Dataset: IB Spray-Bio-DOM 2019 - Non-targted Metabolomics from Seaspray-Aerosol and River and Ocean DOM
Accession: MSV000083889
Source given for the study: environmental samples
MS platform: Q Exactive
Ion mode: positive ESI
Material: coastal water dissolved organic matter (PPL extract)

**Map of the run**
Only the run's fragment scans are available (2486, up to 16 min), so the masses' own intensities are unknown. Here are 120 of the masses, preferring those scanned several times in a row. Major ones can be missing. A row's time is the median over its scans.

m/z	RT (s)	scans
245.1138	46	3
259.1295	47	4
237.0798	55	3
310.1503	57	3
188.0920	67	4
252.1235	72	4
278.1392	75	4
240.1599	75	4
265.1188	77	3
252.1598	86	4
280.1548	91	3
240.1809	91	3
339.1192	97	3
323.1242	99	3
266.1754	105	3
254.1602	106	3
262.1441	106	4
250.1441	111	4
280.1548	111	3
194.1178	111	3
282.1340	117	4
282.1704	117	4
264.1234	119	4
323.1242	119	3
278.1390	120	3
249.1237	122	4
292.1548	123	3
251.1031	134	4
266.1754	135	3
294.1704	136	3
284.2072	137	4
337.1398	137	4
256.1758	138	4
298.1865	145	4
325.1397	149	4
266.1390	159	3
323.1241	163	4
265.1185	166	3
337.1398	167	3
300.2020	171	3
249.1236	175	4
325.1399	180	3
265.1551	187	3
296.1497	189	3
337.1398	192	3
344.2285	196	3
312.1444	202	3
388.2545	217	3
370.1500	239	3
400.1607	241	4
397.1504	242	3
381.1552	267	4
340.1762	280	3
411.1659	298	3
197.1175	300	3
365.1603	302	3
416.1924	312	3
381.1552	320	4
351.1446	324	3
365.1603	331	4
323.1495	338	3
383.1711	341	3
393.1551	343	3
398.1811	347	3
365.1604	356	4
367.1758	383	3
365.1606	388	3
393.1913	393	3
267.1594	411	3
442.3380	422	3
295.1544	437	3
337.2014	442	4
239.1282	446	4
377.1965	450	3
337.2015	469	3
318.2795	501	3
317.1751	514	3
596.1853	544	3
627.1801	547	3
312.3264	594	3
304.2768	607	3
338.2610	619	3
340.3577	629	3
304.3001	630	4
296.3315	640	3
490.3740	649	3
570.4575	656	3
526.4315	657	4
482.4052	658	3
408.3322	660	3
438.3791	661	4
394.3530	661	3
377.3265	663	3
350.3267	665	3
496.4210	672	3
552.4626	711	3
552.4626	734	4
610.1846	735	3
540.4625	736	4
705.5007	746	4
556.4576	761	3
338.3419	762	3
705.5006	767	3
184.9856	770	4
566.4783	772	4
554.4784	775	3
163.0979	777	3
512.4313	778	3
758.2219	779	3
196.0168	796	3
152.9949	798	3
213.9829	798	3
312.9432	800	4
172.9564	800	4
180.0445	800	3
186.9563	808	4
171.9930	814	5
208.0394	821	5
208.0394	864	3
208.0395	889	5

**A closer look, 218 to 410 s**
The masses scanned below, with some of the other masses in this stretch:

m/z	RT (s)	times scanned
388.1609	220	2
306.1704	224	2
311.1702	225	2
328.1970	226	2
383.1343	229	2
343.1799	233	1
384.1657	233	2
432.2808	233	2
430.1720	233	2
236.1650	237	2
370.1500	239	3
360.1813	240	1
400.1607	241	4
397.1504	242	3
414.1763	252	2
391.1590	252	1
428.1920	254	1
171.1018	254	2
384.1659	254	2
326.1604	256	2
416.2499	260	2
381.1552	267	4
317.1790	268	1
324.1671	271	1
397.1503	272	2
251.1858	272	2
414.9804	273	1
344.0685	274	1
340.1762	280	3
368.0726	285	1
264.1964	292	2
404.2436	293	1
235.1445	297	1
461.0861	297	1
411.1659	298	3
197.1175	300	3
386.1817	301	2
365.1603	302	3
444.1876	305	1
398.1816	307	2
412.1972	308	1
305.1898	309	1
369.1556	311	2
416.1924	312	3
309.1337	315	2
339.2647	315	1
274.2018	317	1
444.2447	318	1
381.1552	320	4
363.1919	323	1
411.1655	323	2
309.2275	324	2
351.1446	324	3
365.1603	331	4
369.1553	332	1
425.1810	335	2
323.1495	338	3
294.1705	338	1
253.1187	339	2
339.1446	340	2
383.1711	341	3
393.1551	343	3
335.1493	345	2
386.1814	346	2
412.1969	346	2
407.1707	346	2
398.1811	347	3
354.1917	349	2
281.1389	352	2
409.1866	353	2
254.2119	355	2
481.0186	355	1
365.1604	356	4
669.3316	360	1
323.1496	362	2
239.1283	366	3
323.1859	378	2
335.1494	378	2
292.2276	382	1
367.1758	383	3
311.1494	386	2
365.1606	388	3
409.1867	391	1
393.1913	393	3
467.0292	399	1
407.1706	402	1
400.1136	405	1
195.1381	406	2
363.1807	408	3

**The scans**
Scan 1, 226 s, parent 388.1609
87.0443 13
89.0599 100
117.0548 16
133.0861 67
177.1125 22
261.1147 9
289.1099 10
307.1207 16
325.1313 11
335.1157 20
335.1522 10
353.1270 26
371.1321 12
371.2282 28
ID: C17H26NO9+; most likely C17H22O9 as [M+NH4]+. No structure assigned. Estimated probability 0.92. Likely class: Prenol lipids. This scan alone may not settle the call.
Assigned peaks:
- 177.1125 C8H17O4+
- 133.0861 C6H13O3+
- 117.0548 C5H9O3+
- 89.0599 C4H9O2+
- 87.0443 C4H7O2+

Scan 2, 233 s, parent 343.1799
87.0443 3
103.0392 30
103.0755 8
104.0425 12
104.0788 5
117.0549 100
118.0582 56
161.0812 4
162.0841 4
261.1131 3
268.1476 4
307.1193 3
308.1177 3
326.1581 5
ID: C13H28NO9+; most likely C13H24O9 as [M+NH4]+. No structure assigned. What was isolated is the M+1 isotope of that ion. Estimated probability 0.83.

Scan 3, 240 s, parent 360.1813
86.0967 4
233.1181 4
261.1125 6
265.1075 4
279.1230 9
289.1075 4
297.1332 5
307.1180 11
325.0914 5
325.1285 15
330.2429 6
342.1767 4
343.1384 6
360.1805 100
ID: Small ions: 86.0967 C5H12N+.

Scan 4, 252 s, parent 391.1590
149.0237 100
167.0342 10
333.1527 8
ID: Tentative composition C15H28NaO10+. This scan alone may not settle the call. Estimated probability 0.62.
Assigned peaks:
- 333.1527 C13H26NaO8+ loss of C2H2O2
- 167.0342 C8H7O4+
- 149.0237 C8H5O3+
Chance of each structure for C15H28O10 [M+Na]+:
- COC(=O)COCCOCCOCCOCCOCCOCC(=O)O 0.24
- something else 0.76

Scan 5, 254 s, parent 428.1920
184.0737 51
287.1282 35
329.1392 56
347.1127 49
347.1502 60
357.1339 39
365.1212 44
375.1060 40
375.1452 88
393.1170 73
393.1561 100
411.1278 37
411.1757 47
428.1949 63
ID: Mass differences fit H2O + NH3 to 393.1561.

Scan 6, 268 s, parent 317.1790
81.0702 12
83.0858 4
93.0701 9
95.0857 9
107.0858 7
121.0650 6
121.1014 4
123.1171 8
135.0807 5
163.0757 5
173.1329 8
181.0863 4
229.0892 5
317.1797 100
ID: Small ions: 173.1329 C13H17+, 123.1171 C9H15+, 121.1014 C9H13+, 107.0858 C8H11+, 95.0857 C7H11+, 93.0701 C7H9+, 83.0858 C6H11+, 81.0702 C6H9+. Candidate ion formulas, none certain: C16H29O4S+ 0.41.

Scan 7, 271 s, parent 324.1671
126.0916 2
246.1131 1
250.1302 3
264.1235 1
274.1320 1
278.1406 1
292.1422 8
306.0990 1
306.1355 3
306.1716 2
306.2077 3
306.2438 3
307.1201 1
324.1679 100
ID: Mass differences fit CH4O to 292.1422. Small ions: 126.0916 C7H12NO+.

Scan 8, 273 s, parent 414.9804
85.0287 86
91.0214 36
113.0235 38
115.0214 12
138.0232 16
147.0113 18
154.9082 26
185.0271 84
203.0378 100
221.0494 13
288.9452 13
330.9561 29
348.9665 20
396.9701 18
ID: Mass differences fit H2O to 396.9701. Small ions: 113.0235 C5H5O3+, 85.0287 C4H5O2+. Candidate ion formulas, none certain: C17H13Cl2O6S+ 0.11.

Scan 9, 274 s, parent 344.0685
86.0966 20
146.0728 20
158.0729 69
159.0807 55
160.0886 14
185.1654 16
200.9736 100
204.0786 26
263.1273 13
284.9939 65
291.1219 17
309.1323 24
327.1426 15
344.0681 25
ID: Probably not a sample metabolite as such: calcium adduct ion, CaC9H22NO8S+. Estimated probability 0.66.

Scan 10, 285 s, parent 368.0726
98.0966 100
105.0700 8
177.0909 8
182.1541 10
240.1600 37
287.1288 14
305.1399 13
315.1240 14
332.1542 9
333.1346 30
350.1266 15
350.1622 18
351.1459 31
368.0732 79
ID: Small ions: 105.0700 C8H9+, 98.0966 C6H12N+.

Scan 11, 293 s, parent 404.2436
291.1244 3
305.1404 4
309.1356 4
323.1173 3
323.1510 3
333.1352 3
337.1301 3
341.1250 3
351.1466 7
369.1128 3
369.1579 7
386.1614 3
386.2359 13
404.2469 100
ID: Probably not a sample metabolite as such: calcium adduct ion, CaC15H39N3O5Na+. Estimated probability 0.67.

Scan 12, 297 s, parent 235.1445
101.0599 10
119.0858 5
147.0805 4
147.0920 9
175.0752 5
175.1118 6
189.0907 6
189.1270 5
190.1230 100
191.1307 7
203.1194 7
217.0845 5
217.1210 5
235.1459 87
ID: C13H19N2O2+; most likely C13H18N2O2 as [M+H]+. No structure assigned. Estimated probability 0.86.
Assigned peaks:
- 235.1459 C13H19N2O2+ precursor
- 190.1230 C12H16NO+ loss of CH3NO
- 189.0907 C12H13O2+ loss of CH6N2
- 175.1118 C12H15O+ loss of CH4N2O
- 175.0752 C11H11O2+ loss of C2H8N2
- 147.0920 C9H11N2+ loss of C4H8O2
- 147.0805 C10H11O+ loss of C3H8N2O
- 119.0858 C9H11+
- 101.0599 C5H9O2+

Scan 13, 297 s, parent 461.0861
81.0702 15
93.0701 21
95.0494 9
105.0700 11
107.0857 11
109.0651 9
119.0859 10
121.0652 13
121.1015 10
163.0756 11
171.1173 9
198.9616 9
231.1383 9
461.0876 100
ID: Small ions: 171.1173 C13H15+, 121.1015 C9H13+, 121.0652 C8H9O+, 119.0859 C9H11+, 109.0651 C7H9O+, 107.0857 C8H11+, 105.0700 C8H9+, 95.0494 C6H7O+, 93.0701 C7H9+, 81.0702 C6H9+. Candidate ion formulas, none certain: C25H17O9+ 0.79.

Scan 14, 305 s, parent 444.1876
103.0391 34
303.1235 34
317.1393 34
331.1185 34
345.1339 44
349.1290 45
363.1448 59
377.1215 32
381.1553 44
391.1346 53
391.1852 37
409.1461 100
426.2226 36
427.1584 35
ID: Composition C20H30NO10+; not identified further. Estimated probability 1.00.
Assigned peaks:
- 391.1852 C17H29NO9+•
- 381.1553 C19H25O8+ loss of CH5NO2
- 363.1448 C19H23O7+
- 349.1290 C18H21O7+
- 345.1339 C19H21O6+
- 331.1185 C18H19O6+
- 317.1393 C18H21O5+
- 303.1235 C17H19O5+
- 103.0391 C4H7O3+

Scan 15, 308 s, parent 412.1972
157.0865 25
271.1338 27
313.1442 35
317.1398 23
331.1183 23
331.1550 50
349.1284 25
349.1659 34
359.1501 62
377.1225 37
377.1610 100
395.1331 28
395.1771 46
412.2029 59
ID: Mass differences fit H2O + NH3 to 377.1610. Candidate ion formulas, none certain: C20H30NO8+ 0.57. If C20H30NO8+: assigned product ions: 377.1610 C20H25O7+, 359.1501 C20H23O6+, 349.1659 C19H25O6+, 349.1284 C18H21O7+, 331.1550 C19H23O5+, 331.1183 C18H19O6+, 317.1398 C18H21O5+, 313.1442 C19H21O4+, 271.1338 C17H19O3+, 157.0865 C8H13O3+.

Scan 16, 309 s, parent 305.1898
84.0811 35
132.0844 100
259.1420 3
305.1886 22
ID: Small ions: 84.0811 C5H10N+. Candidate ion formulas, none certain: C14H29N2O3S+ 0.15.

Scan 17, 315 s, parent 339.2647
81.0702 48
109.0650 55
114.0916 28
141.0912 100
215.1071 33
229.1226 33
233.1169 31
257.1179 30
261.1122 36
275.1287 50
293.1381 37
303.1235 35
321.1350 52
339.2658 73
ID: Small ions: 141.0912 C8H13O2+, 114.0916 C6H12NO+, 109.0650 C7H9O+, 81.0702 C6H9+.

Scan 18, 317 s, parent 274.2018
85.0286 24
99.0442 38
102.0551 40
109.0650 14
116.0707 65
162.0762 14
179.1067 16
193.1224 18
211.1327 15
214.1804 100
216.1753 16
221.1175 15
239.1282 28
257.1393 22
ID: Tentatively CCCCCC(CC)NC(C(=O)O)C(C)OC(C)=O or a related isomer (C14H27NO4, [M+H]+). Estimated probability 0.51.
Assigned peaks:
- 214.1804 C12H24NO2+ loss of C2H4O2
- 211.1327 C12H19O3+
- 193.1224 C12H17O2+
- 179.1067 C11H15O2+
- 162.0762 C6H12NO4+
- 116.0707 C5H10NO2+
- 109.0650 C7H9O+
- 102.0551 C4H8NO2+
- 99.0442 C5H7O2+
- 85.0286 C4H5O2+
Chance of each structure for C14H27NO4 [M+H]+:
- CCCCCC(CC)NC(C(=O)O)C(C)OC(C)=O 0.13
- 3-[2-carboxyethyl(octyl)amino]propanoic acid, CCCCCCCCN(CCC(=O)O)CCC(=O)O 0.04
- something else 0.83

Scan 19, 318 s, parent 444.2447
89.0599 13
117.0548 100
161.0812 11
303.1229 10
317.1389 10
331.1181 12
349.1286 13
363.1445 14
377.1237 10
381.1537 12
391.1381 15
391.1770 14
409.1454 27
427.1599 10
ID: Tentatively COC(=O)COCCOCCOCCOCCOCCOCCOCC(=O)OC or a related isomer (C18H34O11, [M+NH4]+).

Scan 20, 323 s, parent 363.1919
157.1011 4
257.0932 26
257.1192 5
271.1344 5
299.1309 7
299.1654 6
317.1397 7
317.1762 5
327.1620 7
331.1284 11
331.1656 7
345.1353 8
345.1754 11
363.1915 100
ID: Probably not a sample metabolite as such: calcium adduct ion, CaC13H34NO6Na+. This scan alone may not settle the call. Estimated probability 0.61.

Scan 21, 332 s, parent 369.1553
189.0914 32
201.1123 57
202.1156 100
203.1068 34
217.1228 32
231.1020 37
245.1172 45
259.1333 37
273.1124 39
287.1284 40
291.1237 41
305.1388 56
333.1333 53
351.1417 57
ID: C18H25O8+; most likely C18H24O8 as [M+H]+. No structure assigned. Estimated probability 0.94.
Assigned peaks:
- 333.1333 C18H21O6+ loss of 2 H2O
- 305.1388 C17H21O5+ loss of CH2O2 + H2O
- 291.1237 C16H19O5+ loss of C2H6O3
- 287.1284 C17H19O4+
- 273.1124 C16H17O4+
- 259.1333 C16H19O3+
- 245.1172 C15H17O3+
- 231.1020 C14H15O3+
- 217.1228 C14H17O2+
- 203.1068 C13H15O2+
- 201.1123 C10H17O4+
- 189.0914 C12H13O2+

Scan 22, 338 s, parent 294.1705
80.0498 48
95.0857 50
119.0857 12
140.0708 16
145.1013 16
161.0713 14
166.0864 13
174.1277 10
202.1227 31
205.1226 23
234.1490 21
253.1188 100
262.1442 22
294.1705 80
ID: Composition C16H24NO4+; not identified further. Estimated probability 0.99.
Assigned peaks:
- 294.1705 C16H24NO4+ precursor
- 262.1442 C15H20NO3+ loss of CH4O
- 234.1490 C14H20NO2+ loss of C2H4O2
- 205.1226 C13H17O2+ loss of C3H7NO2
- 202.1227 C13H16NO+ loss of C3H8O3
- 174.1277 C12H16N+
- 166.0864 C9H12NO2+
- 145.1013 C11H13+
- 140.0708 C7H10NO2+
- 119.0857 C9H11+
- 95.0857 C7H11+
- 80.0498 C5H6N+

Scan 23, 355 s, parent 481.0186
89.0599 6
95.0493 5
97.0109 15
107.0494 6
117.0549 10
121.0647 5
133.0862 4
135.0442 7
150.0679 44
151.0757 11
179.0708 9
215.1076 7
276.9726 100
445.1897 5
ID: Small ions: 117.0549 C5H9O3+, 107.0494 C7H7O+, 95.0493 C6H7O+, 89.0599 C4H9O2+.

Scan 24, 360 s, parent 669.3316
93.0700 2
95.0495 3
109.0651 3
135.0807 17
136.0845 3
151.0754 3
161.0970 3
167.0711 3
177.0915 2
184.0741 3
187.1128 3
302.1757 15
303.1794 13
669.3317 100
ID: C28H54NaO16+; most likely C28H54O16 as [M+Na]+. No structure assigned. This ion alone may not settle the call. Estimated probability 0.79.
Assigned peaks:
- 669.3317 C28H54NaO16+ precursor
- 187.1128 C13H15O+
- 177.0915 C11H13O2+
- 167.0711 C9H11O3+
- 161.0970 C11H13O+
- 151.0754 C9H11O2+
- 135.0807 C9H11O+
- 109.0651 C7H9O+
- 95.0495 C6H7O+
- 93.0700 C7H9+

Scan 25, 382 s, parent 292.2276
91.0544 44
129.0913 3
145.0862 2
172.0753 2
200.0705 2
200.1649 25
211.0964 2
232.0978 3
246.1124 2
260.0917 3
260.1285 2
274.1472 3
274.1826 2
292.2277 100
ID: C18H30NO2+; most likely C18H30NO2 as [M]+. No structure assigned. Estimated probability 0.88.
Assigned peaks:
- 292.2277 C18H30NO2+ precursor
- 200.1649 C11H22NO2+ loss of C7H8
- 129.0913 C7H13O2+
- 91.0544 C7H7+
Chance of each structure for C18H30NO2 [M]+:
- C[N+](C)(CCCCCCCCC(=O)O)Cc1ccccc1 (in silico) 0.16
- something else 0.84

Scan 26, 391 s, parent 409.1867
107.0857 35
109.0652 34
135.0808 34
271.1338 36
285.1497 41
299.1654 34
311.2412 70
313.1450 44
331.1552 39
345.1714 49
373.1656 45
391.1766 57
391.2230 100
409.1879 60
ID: C21H29O8+; most likely C21H28O8 as [M+H]+. No structure assigned. Estimated probability 0.96.
Assigned peaks:
- 409.1879 C21H29O8+ precursor
- 391.1766 C21H27O7+ loss of H2O
- 373.1656 C21H25O6+ loss of 2 H2O
- 345.1714 C20H25O5+ loss of CH2O2 + H2O
- 331.1552 C19H23O5+ loss of C2H6O3
- 313.1450 C19H21O4+
- 299.1654 C19H23O3+
- 285.1497 C18H21O3+
- 271.1338 C17H19O3+
- 135.0808 C9H11O+
- 109.0652 C7H9O+
- 107.0857 C8H11+

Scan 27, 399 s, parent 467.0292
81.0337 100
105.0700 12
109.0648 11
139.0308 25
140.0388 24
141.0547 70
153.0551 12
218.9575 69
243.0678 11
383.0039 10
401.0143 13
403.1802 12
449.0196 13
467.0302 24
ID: Mass differences fit H2O to 449.0196. Small ions: 153.0551 C8H9O3+, 141.0547 C7H9O3+, 109.0648 C7H9O+, 105.0700 C8H9+, 81.0337 C5H5O+.

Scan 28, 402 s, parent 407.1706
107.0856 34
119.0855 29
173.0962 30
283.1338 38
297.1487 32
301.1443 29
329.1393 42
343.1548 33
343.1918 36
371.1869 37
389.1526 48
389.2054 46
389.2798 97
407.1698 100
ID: Tentative composition C21H27O8+. Estimated probability 0.75.
Assigned peaks:
- 407.1698 C21H27O8+ precursor
- 343.1548 C20H23O5+ loss of CH2O2 + H2O
- 329.1393 C19H21O5+ loss of C2H6O3
- 301.1443 C18H21O4+
- 297.1487 C19H21O3+
- 283.1338 C18H19O3+
- 173.0962 C12H13O+
- 119.0855 C9H11+
- 107.0856 C8H11+

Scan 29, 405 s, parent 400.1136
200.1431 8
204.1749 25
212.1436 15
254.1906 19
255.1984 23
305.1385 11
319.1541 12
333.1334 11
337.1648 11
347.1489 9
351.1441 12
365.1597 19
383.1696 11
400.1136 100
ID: Not annotated.

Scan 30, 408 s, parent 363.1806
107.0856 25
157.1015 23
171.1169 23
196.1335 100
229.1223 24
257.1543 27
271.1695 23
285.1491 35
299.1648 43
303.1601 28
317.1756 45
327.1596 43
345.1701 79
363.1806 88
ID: C20H27O6+; most likely C20H26O6 as [M+H]+. No structure assigned. Estimated probability 0.89.
Assigned peaks:
- 363.1806 C20H27O6+ precursor
- 345.1701 C20H25O5+ loss of H2O
- 327.1596 C20H23O4+ loss of 2 H2O
- 317.1756 C19H25O4+ loss of CH2O2
- 303.1601 C18H23O4+ loss of C2H4O2
- 299.1648 C19H23O3+ loss of CH2O2 + H2O
- 285.1491 C18H21O3+ loss of C2H6O3
- 271.1695 C18H23O2+ loss of C2H4O4
- 257.1543 C17H21O2+
- 229.1223 C15H17O2+
- 171.1169 C13H15+
- 157.1015 C12H13+
- 107.0856 C8H11+

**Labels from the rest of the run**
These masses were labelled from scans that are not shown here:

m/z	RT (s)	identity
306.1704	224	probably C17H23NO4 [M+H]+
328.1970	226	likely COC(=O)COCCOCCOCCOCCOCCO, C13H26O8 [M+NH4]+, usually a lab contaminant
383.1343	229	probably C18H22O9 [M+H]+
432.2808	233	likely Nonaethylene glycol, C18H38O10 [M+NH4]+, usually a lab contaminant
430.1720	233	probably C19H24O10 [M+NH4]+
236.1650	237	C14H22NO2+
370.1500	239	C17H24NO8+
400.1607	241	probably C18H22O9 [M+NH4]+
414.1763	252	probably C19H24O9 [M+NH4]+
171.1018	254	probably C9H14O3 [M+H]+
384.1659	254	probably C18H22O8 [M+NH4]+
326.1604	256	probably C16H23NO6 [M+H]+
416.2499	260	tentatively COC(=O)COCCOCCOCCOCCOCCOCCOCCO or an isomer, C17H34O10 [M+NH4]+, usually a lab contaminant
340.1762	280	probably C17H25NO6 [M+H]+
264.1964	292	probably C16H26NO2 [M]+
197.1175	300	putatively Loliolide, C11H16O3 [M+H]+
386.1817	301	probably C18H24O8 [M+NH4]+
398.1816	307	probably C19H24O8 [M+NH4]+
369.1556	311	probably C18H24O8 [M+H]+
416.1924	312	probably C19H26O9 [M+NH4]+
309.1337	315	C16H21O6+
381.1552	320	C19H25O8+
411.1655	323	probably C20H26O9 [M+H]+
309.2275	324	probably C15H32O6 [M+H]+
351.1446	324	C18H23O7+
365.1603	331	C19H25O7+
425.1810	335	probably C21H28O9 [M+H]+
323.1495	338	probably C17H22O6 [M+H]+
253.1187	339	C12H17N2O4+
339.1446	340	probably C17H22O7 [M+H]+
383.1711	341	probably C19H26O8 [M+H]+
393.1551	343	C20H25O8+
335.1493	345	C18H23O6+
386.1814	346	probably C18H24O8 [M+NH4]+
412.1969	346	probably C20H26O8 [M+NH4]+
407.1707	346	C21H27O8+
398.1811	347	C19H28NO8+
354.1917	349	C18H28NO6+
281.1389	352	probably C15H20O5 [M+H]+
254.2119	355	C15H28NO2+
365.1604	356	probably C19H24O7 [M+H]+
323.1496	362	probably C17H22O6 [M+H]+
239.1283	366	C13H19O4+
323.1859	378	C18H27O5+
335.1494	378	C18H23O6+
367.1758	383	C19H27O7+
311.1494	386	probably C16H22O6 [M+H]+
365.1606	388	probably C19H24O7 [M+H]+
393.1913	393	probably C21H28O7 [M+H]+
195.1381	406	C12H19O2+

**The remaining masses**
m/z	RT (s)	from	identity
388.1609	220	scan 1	probably C17H22O9 [M+NH4]+
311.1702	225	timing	probably [M+H]+ of the molecule that gives 328.1970 (likely COC(=O)COCCOCCOCCOCCOCCO), usually a lab contaminant
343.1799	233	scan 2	perhaps an isotope peak of C13H28NO9+
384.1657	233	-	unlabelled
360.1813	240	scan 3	unlabelled
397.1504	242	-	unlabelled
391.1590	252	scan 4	tentatively C15H28NaO10+
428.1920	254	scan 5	unlabelled
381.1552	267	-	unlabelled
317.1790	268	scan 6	unlabelled
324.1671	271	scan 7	unlabelled
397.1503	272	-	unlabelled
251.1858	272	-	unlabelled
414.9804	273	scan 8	unlabelled
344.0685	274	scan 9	probably a calcium adduct ion
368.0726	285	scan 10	unlabelled
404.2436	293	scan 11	probably a calcium adduct ion
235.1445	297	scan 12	probably C13H18N2O2 [M+H]+
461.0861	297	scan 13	unlabelled
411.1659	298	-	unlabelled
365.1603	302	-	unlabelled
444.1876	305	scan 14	C20H30NO10+
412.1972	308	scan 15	unlabelled
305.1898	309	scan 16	unlabelled
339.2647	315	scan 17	unlabelled
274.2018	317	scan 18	tentatively CCCCCC(CC)NC(C(=O)O)C(C)OC(C)=O or an isomer, C14H27NO4 [M+H]+
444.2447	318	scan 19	tentatively COC(=O)COCCOCCOCCOCCOCCOCCOCC(=O)OC or an isomer, C18H34O11 [M+NH4]+, usually a lab contaminant
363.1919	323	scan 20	probably a calcium adduct ion
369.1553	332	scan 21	probably C18H24O8 [M+H]+
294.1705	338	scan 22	C16H24NO4+
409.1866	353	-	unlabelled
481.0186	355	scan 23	unlabelled
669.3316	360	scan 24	probably C28H54O16 [M+Na]+
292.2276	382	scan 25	probably C18H30NO2 [M]+
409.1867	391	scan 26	probably C21H28O8 [M+H]+
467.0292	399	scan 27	unlabelled
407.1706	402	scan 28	tentatively C21H27O8+
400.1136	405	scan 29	unlabelled
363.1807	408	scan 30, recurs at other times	probably C20H26O6 [M+H]+ (perhaps background, or a peak's tail)

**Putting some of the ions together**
- At 226 s, 2 masses probably come from one molecule, likely COC(=O)COCCOCCOCCOCCOCCO (C13H26O8), usually a lab contaminant: 328.1970 [M+NH4]+ and 311.1702 [M+H]+.